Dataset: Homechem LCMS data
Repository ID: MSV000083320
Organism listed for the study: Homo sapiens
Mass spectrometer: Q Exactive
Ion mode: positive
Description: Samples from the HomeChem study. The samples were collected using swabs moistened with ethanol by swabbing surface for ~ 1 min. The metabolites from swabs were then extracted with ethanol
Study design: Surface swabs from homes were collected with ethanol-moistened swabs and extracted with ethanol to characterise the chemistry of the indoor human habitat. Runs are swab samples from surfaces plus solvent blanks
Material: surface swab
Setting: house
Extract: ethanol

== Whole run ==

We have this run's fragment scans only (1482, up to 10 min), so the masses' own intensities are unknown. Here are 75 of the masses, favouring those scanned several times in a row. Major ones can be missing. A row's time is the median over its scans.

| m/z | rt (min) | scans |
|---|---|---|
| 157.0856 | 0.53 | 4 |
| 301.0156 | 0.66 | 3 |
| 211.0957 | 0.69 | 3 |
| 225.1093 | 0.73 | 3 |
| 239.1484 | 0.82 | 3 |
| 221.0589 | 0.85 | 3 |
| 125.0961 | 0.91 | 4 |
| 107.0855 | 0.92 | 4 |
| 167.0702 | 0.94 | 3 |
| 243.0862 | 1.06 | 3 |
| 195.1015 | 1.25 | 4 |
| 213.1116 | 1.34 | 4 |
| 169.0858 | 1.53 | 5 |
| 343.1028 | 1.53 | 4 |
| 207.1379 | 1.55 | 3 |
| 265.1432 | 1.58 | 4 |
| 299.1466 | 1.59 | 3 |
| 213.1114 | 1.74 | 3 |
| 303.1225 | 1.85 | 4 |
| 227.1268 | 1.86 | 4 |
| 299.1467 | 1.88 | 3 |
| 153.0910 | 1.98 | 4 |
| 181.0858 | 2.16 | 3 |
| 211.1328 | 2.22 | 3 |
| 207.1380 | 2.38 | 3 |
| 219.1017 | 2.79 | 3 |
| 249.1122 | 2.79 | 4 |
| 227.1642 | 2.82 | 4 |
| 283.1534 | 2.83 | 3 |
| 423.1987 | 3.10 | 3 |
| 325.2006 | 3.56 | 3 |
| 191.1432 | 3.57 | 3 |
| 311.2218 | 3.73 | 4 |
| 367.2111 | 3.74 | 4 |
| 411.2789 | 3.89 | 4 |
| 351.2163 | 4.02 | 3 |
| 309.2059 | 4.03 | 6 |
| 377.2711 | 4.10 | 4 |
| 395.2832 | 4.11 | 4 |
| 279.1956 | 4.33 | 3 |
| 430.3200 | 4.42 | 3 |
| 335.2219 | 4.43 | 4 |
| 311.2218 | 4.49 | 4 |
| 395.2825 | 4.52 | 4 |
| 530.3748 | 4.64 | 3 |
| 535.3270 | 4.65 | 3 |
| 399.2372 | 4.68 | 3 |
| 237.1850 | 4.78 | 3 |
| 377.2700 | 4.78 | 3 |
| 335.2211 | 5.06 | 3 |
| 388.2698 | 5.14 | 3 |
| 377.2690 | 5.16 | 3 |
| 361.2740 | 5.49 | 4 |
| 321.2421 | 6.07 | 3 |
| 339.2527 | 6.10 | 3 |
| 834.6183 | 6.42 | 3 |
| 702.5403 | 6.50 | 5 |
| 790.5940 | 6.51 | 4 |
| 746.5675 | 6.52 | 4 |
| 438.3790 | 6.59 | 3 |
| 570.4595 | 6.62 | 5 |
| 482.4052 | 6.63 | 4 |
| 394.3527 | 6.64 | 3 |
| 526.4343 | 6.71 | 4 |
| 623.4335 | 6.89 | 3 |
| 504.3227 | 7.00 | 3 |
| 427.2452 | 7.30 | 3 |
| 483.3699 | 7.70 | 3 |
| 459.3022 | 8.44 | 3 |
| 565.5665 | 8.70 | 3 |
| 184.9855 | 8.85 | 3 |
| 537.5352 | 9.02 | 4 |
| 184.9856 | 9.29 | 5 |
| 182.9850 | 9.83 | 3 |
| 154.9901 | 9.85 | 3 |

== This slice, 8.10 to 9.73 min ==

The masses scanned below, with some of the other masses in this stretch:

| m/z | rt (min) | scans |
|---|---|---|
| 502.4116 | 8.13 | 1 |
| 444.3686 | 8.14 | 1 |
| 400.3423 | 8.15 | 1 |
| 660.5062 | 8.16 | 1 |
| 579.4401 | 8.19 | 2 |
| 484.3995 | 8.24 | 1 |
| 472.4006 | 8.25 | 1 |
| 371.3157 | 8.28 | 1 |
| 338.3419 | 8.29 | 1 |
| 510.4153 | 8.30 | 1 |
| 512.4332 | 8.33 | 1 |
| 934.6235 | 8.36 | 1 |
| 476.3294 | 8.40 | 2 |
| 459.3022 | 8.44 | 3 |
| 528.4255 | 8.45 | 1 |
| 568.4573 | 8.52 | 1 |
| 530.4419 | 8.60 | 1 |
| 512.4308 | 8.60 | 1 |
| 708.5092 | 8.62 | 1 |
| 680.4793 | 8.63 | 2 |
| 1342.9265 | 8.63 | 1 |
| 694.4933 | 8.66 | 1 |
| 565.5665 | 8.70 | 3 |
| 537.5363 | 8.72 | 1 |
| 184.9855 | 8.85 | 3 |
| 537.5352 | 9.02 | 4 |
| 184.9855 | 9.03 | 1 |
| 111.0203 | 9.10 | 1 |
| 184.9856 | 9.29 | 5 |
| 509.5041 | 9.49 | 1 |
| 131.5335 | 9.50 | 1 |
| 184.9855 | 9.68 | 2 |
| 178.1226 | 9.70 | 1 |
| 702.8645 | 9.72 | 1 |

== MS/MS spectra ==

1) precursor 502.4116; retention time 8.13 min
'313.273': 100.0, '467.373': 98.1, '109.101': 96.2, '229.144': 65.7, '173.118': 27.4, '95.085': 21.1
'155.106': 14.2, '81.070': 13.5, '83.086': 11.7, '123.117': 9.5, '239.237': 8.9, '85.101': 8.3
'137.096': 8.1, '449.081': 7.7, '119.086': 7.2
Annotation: Best ion formula, uncertain: C28H56NO6+.
Assigned peaks:
467.373 C28H51O5+ (H2O + NH3 lost)
313.273 C19H37O3+ (C9H19NO3 lost)
239.237 C16H31O+
229.144 C12H21O4+
173.118 C9H17O3+
155.106 C9H15O2+
137.096 C9H13O+
123.117 C9H15+
119.086 C9H11+
109.101 C8H13+
95.085 C7H11+
85.101 C6H13+
83.086 C6H11+
81.070 C6H9+

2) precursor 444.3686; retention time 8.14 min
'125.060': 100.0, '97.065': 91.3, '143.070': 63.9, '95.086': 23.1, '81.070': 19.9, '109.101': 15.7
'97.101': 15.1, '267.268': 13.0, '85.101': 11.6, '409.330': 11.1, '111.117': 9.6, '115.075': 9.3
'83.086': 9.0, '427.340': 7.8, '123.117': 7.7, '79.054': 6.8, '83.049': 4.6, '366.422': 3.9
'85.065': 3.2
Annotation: C25H50NO5+; most likely C25H46O5 as [M+NH4]+. No structure assigned. Confidence 0.99. Likely class: Fatty Acyls.
Assigned peaks:
427.340 C25H47O5+ (NH3 lost)
409.330 C25H45O4+ (H2O + NH3 lost)
267.268 C18H35O+ (C7H15NO4 lost)
143.070 C7H11O3+
125.060 C7H9O2+
123.117 C9H15+
115.075 C6H11O2+
111.117 C8H15+
109.101 C8H13+
97.101 C7H13+
97.065 C6H9O+
95.086 C7H11+
85.101 C6H13+
83.086 C6H11+
83.049 C5H7O+
81.070 C6H9+
79.054 C6H7+

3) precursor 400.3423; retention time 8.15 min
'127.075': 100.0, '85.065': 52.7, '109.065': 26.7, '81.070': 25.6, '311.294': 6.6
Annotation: Composition C23H46NO4+; not identified further. Confidence 0.99.
Assigned peaks:
311.294 C20H39O2+ (C3H7NO2 lost)
127.075 C7H11O2+
109.065 C7H9O+
85.065 C5H9O+
81.070 C6H9+

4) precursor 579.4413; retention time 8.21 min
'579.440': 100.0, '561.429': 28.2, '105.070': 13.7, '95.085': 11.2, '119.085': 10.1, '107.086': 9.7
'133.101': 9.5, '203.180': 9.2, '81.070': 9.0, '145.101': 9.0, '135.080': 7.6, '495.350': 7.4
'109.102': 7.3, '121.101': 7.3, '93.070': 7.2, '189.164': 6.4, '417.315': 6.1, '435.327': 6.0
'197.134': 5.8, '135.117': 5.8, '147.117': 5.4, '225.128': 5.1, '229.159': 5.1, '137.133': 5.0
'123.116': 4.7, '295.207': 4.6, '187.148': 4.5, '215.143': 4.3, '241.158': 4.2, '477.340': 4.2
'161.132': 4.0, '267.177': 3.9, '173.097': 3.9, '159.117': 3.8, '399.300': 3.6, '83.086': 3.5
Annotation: Composition C38H59O4+; not identified further. Confidence 0.99.
Assigned peaks:
579.440 C38H59O4+ precursor
561.429 C38H57O3+ (H2O lost)
435.327 C30H43O2+ (C8H16O2 lost)
417.315 C30H41O+ (C8H18O3 lost)
295.207 C21H27O+
241.158 C17H21O+
229.159 C16H21O+
225.128 C16H17O+
215.143 C15H19O+
203.180 C15H23+
189.164 C14H21+
187.148 C14H19+
173.097 C12H13O+
161.132 C12H17+
159.117 C12H15+
147.117 C11H15+
145.101 C11H13+
137.133 C10H17+
135.117 C10H15+
123.116 C9H15+
119.085 C9H11+
109.102 C8H13+
107.086 C8H11+
105.070 C8H9+
95.085 C7H11+
93.070 C7H9+
83.086 C6H11+
81.070 C6H9+

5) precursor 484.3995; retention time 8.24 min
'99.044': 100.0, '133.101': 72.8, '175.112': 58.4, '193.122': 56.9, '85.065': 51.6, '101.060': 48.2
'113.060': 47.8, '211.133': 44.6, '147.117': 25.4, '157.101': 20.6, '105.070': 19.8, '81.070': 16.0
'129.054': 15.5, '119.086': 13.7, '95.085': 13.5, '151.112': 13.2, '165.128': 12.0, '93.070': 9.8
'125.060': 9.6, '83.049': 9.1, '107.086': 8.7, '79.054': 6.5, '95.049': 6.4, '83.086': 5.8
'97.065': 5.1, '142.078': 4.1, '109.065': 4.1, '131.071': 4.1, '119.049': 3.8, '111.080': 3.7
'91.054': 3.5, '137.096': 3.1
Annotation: Composition C28H54NO5+; not identified further. Confidence 0.96.
Assigned peaks:
211.133 C12H19O3+
193.122 C12H17O2+
175.112 C12H15O+
165.128 C11H17O+
157.101 C12H13+
151.112 C10H15O+
147.117 C11H15+
131.071 C6H11O3+
129.054 C6H9O3+
125.060 C7H9O2+
119.086 C9H11+
113.060 C6H9O2+
109.065 C7H9O+
107.086 C8H11+
105.070 C8H9+
101.060 C5H9O2+
99.044 C5H7O2+
97.065 C6H9O+
95.085 C7H11+
95.049 C6H7O+
93.070 C7H9+
85.065 C5H9O+
83.086 C6H11+
83.049 C5H7O+
81.070 C6H9+
79.054 C6H7+

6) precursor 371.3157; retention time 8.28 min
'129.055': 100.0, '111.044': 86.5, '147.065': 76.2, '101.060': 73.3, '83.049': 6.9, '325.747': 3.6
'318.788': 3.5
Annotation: [M+H]+ of Di(2-ethylhexyl) adipate (C22H42O4); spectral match. CCCCC(CC)COC(=O)CCCCC(=O)OCC(CC)CCCC. (Lipids and lipid-like molecules > Fatty Acyls).
Assigned peaks:
147.065 C6H11O4+
129.055 C6H9O3+
111.044 C6H7O2+
101.060 C5H9O2+
83.049 C5H7O+

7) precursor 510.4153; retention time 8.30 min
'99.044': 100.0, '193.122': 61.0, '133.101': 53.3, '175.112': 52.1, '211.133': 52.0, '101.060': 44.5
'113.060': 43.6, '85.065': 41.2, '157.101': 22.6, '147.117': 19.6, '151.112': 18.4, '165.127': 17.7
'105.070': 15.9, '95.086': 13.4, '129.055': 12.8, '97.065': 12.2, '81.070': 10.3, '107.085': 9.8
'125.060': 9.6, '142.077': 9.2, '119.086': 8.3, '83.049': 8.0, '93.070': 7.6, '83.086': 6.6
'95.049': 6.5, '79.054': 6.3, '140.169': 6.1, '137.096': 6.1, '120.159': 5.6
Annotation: Composition C30H56NO5+; not identified further. Confidence 0.98.
Assigned peaks:
211.133 C12H19O3+
193.122 C12H17O2+
175.112 C12H15O+
165.127 C11H17O+
157.101 C12H13+
151.112 C10H15O+
147.117 C11H15+
137.096 C9H13O+
129.055 C6H9O3+
125.060 C7H9O2+
119.086 C9H11+
113.060 C6H9O2+
107.085 C8H11+
105.070 C8H9+
101.060 C5H9O2+
99.044 C5H7O2+
97.065 C6H9O+
95.086 C7H11+
95.049 C6H7O+
93.070 C7H9+
85.065 C5H9O+
83.086 C6H11+
83.049 C5H7O+
81.070 C6H9+
79.054 C6H7+

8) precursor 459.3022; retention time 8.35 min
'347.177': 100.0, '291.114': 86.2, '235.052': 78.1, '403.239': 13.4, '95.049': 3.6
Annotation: C28H44O3P+; most likely C28H43O3P as [M+H]+. No structure assigned. Confidence 0.90. Likely class: Benzene and substituted derivatives.
Candidates for C28H43O3P [M+H]+, with the chance of each:
bis(2,4-ditert-butylphenyl) hydrogen phosphite, CC(C)(C)c1ccc(OP(O)Oc2ccc(C(C)(C)C)cc2C(C)(C)C)c(C(C)(C)C)c1: 49%
bis(3,5-ditert-butylphenyl) hydrogen phosphite, CC(C)(C)c1cc(OP(O)Oc2cc(C(C)(C)C)cc(C(C)(C)C)c2)cc(C(C)(C)C)c1: 3%
bis(3,4-ditert-butylphenyl) hydrogen phosphite, CC(C)(C)c1ccc(OP(O)Oc2ccc(C(C)(C)C)c(C(C)(C)C)c2)cc1C(C)(C)C: 3%
none of these: 45%
Assigned peaks:
403.239 C24H36O3P+ (C4H8 lost)
347.177 C20H28O3P+ (C8H16 lost)
291.114 C16H20O3P+ (C12H24 lost)
235.052 C12H12O3P+

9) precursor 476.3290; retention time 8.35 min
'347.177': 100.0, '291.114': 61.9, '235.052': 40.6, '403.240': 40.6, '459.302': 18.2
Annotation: Comes out with scan 8, and the two masses fit one molecule, C28H43O3P, as [M+H]+ there and [M+NH4]+ here. Tentatively bis(2,4-ditert-butylphenyl) hydrogen phosphite, CC(C)(C)c1ccc(OP(O)Oc2ccc(C(C)(C)C)cc2C(C)(C)C)c(C(C)(C)C)c1 (C28H43O3P, [M+NH4]+). Confidence 0.57. Likely class: Benzene and substituted derivatives.
Candidates for C28H43O3P [M+NH4]+, with the chance of each:
bis(2,4-ditert-butylphenyl) hydrogen phosphite, CC(C)(C)c1ccc(OP(O)Oc2ccc(C(C)(C)C)cc2C(C)(C)C)c(C(C)(C)C)c1: 57%
none of these: 43%
Assigned peaks:
459.302 C28H44O3P+ (NH3 lost)
403.240 C24H36O3P+ (C4H11N lost)
347.177 C20H28O3P+ (C8H19N lost)
291.114 C16H20O3P+ (C12H27N lost)
235.052 C12H12O3P+

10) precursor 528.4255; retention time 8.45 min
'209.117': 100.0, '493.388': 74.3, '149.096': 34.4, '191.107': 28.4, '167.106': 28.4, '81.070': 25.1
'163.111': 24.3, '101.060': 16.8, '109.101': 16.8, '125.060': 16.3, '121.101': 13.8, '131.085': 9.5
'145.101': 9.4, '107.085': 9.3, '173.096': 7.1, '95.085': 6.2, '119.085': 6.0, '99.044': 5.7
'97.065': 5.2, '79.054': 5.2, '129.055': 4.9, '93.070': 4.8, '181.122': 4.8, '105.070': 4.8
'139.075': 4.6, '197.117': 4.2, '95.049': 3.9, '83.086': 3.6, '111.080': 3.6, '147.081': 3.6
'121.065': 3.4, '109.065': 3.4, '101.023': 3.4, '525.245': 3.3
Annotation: Composition C30H58NO6+; not identified further. Confidence 0.98.
Assigned peaks:
493.388 C30H53O5+ (H2O + NH3 lost)
209.117 C12H17O3+
197.117 C11H17O3+
191.107 C12H15O2+
181.122 C11H17O2+
173.096 C12H13O+
167.106 C10H15O2+
163.111 C11H15O+
149.096 C10H13O+
145.101 C11H13+
139.075 C8H11O2+
131.085 C10H11+
129.055 C6H9O3+
125.060 C7H9O2+
119.085 C9H11+
109.101 C8H13+
107.085 C8H11+
105.070 C8H9+
101.060 C5H9O2+
99.044 C5H7O2+
97.065 C6H9O+
95.085 C7H11+
93.070 C7H9+
81.070 C6H9+
79.054 C6H7+

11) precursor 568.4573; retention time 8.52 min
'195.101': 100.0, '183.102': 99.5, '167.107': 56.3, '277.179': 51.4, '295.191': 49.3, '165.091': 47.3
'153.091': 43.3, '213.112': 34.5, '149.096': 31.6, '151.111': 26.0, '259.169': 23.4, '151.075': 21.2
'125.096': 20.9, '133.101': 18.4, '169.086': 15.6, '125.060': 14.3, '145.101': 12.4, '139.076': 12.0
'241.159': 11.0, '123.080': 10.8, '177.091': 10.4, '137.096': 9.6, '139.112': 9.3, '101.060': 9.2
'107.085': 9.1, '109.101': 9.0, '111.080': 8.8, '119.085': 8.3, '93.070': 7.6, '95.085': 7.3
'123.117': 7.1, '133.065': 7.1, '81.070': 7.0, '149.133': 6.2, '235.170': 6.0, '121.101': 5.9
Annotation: C33H62NO6+; most likely C33H58O6 as [M+NH4]+. No structure assigned. Confidence 0.97.
Assigned peaks:
295.191 C17H27O4+
277.179 C17H25O3+
259.169 C17H23O2+
241.159 C17H21O+
235.170 C15H23O2+
213.112 C11H17O4+
195.101 C11H15O3+
183.102 C10H15O3+
177.091 C11H13O2+
169.086 C9H13O3+
167.107 C10H15O2+
165.091 C10H13O2+
153.091 C9H13O2+
151.111 C10H15O+
151.075 C9H11O2+
149.133 C11H17+
149.096 C10H13O+
145.101 C11H13+
139.112 C9H15O+
139.076 C8H11O2+
137.096 C9H13O+
133.065 C9H9O+
125.060 C7H9O2+
123.117 C9H15+
119.085 C9H11+
111.080 C7H11O+
109.101 C8H13+
107.085 C8H11+
101.060 C5H9O2+
95.085 C7H11+
93.070 C7H9+
81.070 C6H9+

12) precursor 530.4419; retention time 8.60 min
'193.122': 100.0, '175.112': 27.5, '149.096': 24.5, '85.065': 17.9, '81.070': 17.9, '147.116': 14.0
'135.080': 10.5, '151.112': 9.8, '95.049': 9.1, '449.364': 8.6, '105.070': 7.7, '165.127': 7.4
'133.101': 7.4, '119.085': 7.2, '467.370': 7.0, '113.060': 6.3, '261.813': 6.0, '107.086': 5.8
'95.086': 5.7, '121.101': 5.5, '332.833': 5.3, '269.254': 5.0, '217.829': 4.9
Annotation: C30H60NO6+; most likely C30H56O6 as [M+NH4]+. No structure assigned. Confidence 0.73.
Assigned peaks:
449.364 C28H49O4+
193.122 C12H17O2+
175.112 C12H15O+
165.127 C11H17O+
151.112 C10H15O+
149.096 C10H13O+
147.116 C11H15+
119.085 C9H11+
113.060 C6H9O2+
107.086 C8H11+
105.070 C8H9+
95.086 C7H11+
95.049 C6H7O+
85.065 C5H9O+
81.070 C6H9+

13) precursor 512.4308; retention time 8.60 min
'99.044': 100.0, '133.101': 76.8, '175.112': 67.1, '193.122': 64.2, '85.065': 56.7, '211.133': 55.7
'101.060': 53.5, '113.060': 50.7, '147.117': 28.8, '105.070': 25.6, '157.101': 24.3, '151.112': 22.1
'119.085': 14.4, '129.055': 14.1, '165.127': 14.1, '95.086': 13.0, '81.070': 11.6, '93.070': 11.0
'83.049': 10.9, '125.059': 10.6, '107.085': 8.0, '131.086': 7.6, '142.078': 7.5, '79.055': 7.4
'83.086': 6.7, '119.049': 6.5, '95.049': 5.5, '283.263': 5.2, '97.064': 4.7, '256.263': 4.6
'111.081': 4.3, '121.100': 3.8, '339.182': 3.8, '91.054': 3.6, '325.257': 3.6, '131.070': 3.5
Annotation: Best ion formula, uncertain: C30H58NO5+. Confidence 0.78.
Assigned peaks:
283.263 C18H35O2+
256.263 C16H34NO+
211.133 C12H19O3+
193.122 C12H17O2+
175.112 C12H15O+
165.127 C11H17O+
157.101 C12H13+
151.112 C10H15O+
147.117 C11H15+
131.086 C10H11+
129.055 C6H9O3+
125.059 C7H9O2+
119.085 C9H11+
119.049 C8H7O+
113.060 C6H9O2+
111.081 C7H11O+
107.085 C8H11+
105.070 C8H9+
101.060 C5H9O2+
99.044 C5H7O2+
97.064 C6H9O+
95.086 C7H11+
95.049 C6H7O+
93.070 C7H9+
85.065 C5H9O+
83.086 C6H11+
83.049 C5H7O+
81.070 C6H9+
79.055 C6H7+

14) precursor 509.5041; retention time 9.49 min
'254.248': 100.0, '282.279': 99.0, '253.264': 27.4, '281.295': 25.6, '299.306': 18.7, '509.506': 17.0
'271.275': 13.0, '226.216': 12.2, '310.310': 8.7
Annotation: C32H65N2O2+; most likely C32H64N2O2 as [M+H]+. No structure assigned. Confidence 0.93. Likely class: Fatty Acyls.
Candidates for C32H64N2O2 [M+H]+, with the chance of each:
N-[2-(tetradecanoylamino)ethyl]hexadecanamide, CCCCCCCCCCCCCCCC(=O)NCCNC(=O)CCCCCCCCCCCCC: 50%
none of these: 50%
Assigned peaks:
509.506 C32H65N2O2+ precursor
310.310 C20H40NO+ (C12H25NO lost)
299.306 C18H39N2O+
282.279 C18H36NO+
281.295 C18H37N2+
271.275 C16H35N2O+
254.248 C16H32NO+
253.264 C16H33N2+
226.216 C14H28NO+

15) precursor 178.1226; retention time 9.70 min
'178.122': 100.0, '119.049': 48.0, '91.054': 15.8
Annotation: Composition C11H16NO+; not identified further. Confidence 0.99.
Assigned peaks:
178.122 C11H16NO+ precursor
119.049 C8H7O+ (C3H9N lost)
91.054 C7H7+ (C4H9NO lost)

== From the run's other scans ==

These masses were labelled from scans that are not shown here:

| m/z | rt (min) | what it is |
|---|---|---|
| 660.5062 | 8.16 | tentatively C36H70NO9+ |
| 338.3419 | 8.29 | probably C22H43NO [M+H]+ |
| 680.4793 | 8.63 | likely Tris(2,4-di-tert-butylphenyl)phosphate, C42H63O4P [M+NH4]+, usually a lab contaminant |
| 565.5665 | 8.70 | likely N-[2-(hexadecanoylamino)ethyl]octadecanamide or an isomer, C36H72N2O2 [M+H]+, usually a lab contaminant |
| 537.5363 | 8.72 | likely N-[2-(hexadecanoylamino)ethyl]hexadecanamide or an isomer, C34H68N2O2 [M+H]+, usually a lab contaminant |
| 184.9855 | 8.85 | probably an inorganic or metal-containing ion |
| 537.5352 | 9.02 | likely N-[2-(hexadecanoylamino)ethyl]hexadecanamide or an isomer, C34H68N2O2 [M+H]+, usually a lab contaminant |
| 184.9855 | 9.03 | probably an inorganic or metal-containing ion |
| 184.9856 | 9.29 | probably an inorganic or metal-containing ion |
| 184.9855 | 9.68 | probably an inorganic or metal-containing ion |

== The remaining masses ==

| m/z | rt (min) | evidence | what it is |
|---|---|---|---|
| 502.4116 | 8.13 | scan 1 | tentatively C28H56NO6+ |
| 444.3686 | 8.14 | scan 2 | probably C25H46O5 [M+NH4]+ |
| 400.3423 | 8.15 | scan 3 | C23H46NO4+ |
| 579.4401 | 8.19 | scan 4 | C38H59O4+ |
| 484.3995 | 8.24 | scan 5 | C28H54NO5+ |
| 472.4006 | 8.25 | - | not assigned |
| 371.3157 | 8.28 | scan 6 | putatively Di(2-ethylhexyl) adipate, C22H42O4 [M+H]+, usually a lab contaminant |
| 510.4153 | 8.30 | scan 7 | C30H56NO5+ |
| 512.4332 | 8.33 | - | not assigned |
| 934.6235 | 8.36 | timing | probably [2M+NH4]+ of the molecule that gives 476.3294 (C28H43O3P), usually a lab contaminant |
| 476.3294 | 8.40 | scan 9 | tentatively bis(2,4-ditert-butylphenyl) hydrogen phosphite, C28H43O3P [M+NH4]+, usually a lab contaminant |
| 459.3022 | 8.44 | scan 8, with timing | probably [M+H]+ of the molecule that gives 476.3294 (C28H43O3P), usually a lab contaminant |
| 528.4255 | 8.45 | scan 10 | C30H58NO6+ |
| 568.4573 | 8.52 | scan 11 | probably C33H58O6 [M+NH4]+ |
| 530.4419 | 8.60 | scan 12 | probably C30H56O6 [M+NH4]+ |
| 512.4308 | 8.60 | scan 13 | tentatively C30H58NO5+ |
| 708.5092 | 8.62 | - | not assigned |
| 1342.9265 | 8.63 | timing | probably [2M+NH4]+ of the molecule that gives 680.4793 (likely Tris(2,4-di-tert-butylphenyl)phosphate), usually a lab contaminant |
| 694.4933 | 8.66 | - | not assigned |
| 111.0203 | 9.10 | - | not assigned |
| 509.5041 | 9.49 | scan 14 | probably C32H64N2O2 [M+H]+ |
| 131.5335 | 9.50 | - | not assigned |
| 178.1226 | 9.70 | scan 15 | C11H16NO+ |
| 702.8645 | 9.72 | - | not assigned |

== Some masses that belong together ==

- At 8.40 min, 3 masses probably come from one molecule, tentatively bis(2,4-ditert-butylphenyl) hydrogen phosphite (C28H43O3P), usually a lab contaminant: 476.3294 [M+NH4]+, 459.3022 [M+H]+ and 934.6235 [2M+NH4]+.
- At 8.63 min, 2 masses probably come from one molecule, likely Tris(2,4-di-tert-butylphenyl)phosphate (C42H63O4P), usually a lab contaminant: 680.4793 [M+NH4]+ and 1342.9265 [2M+NH4]+.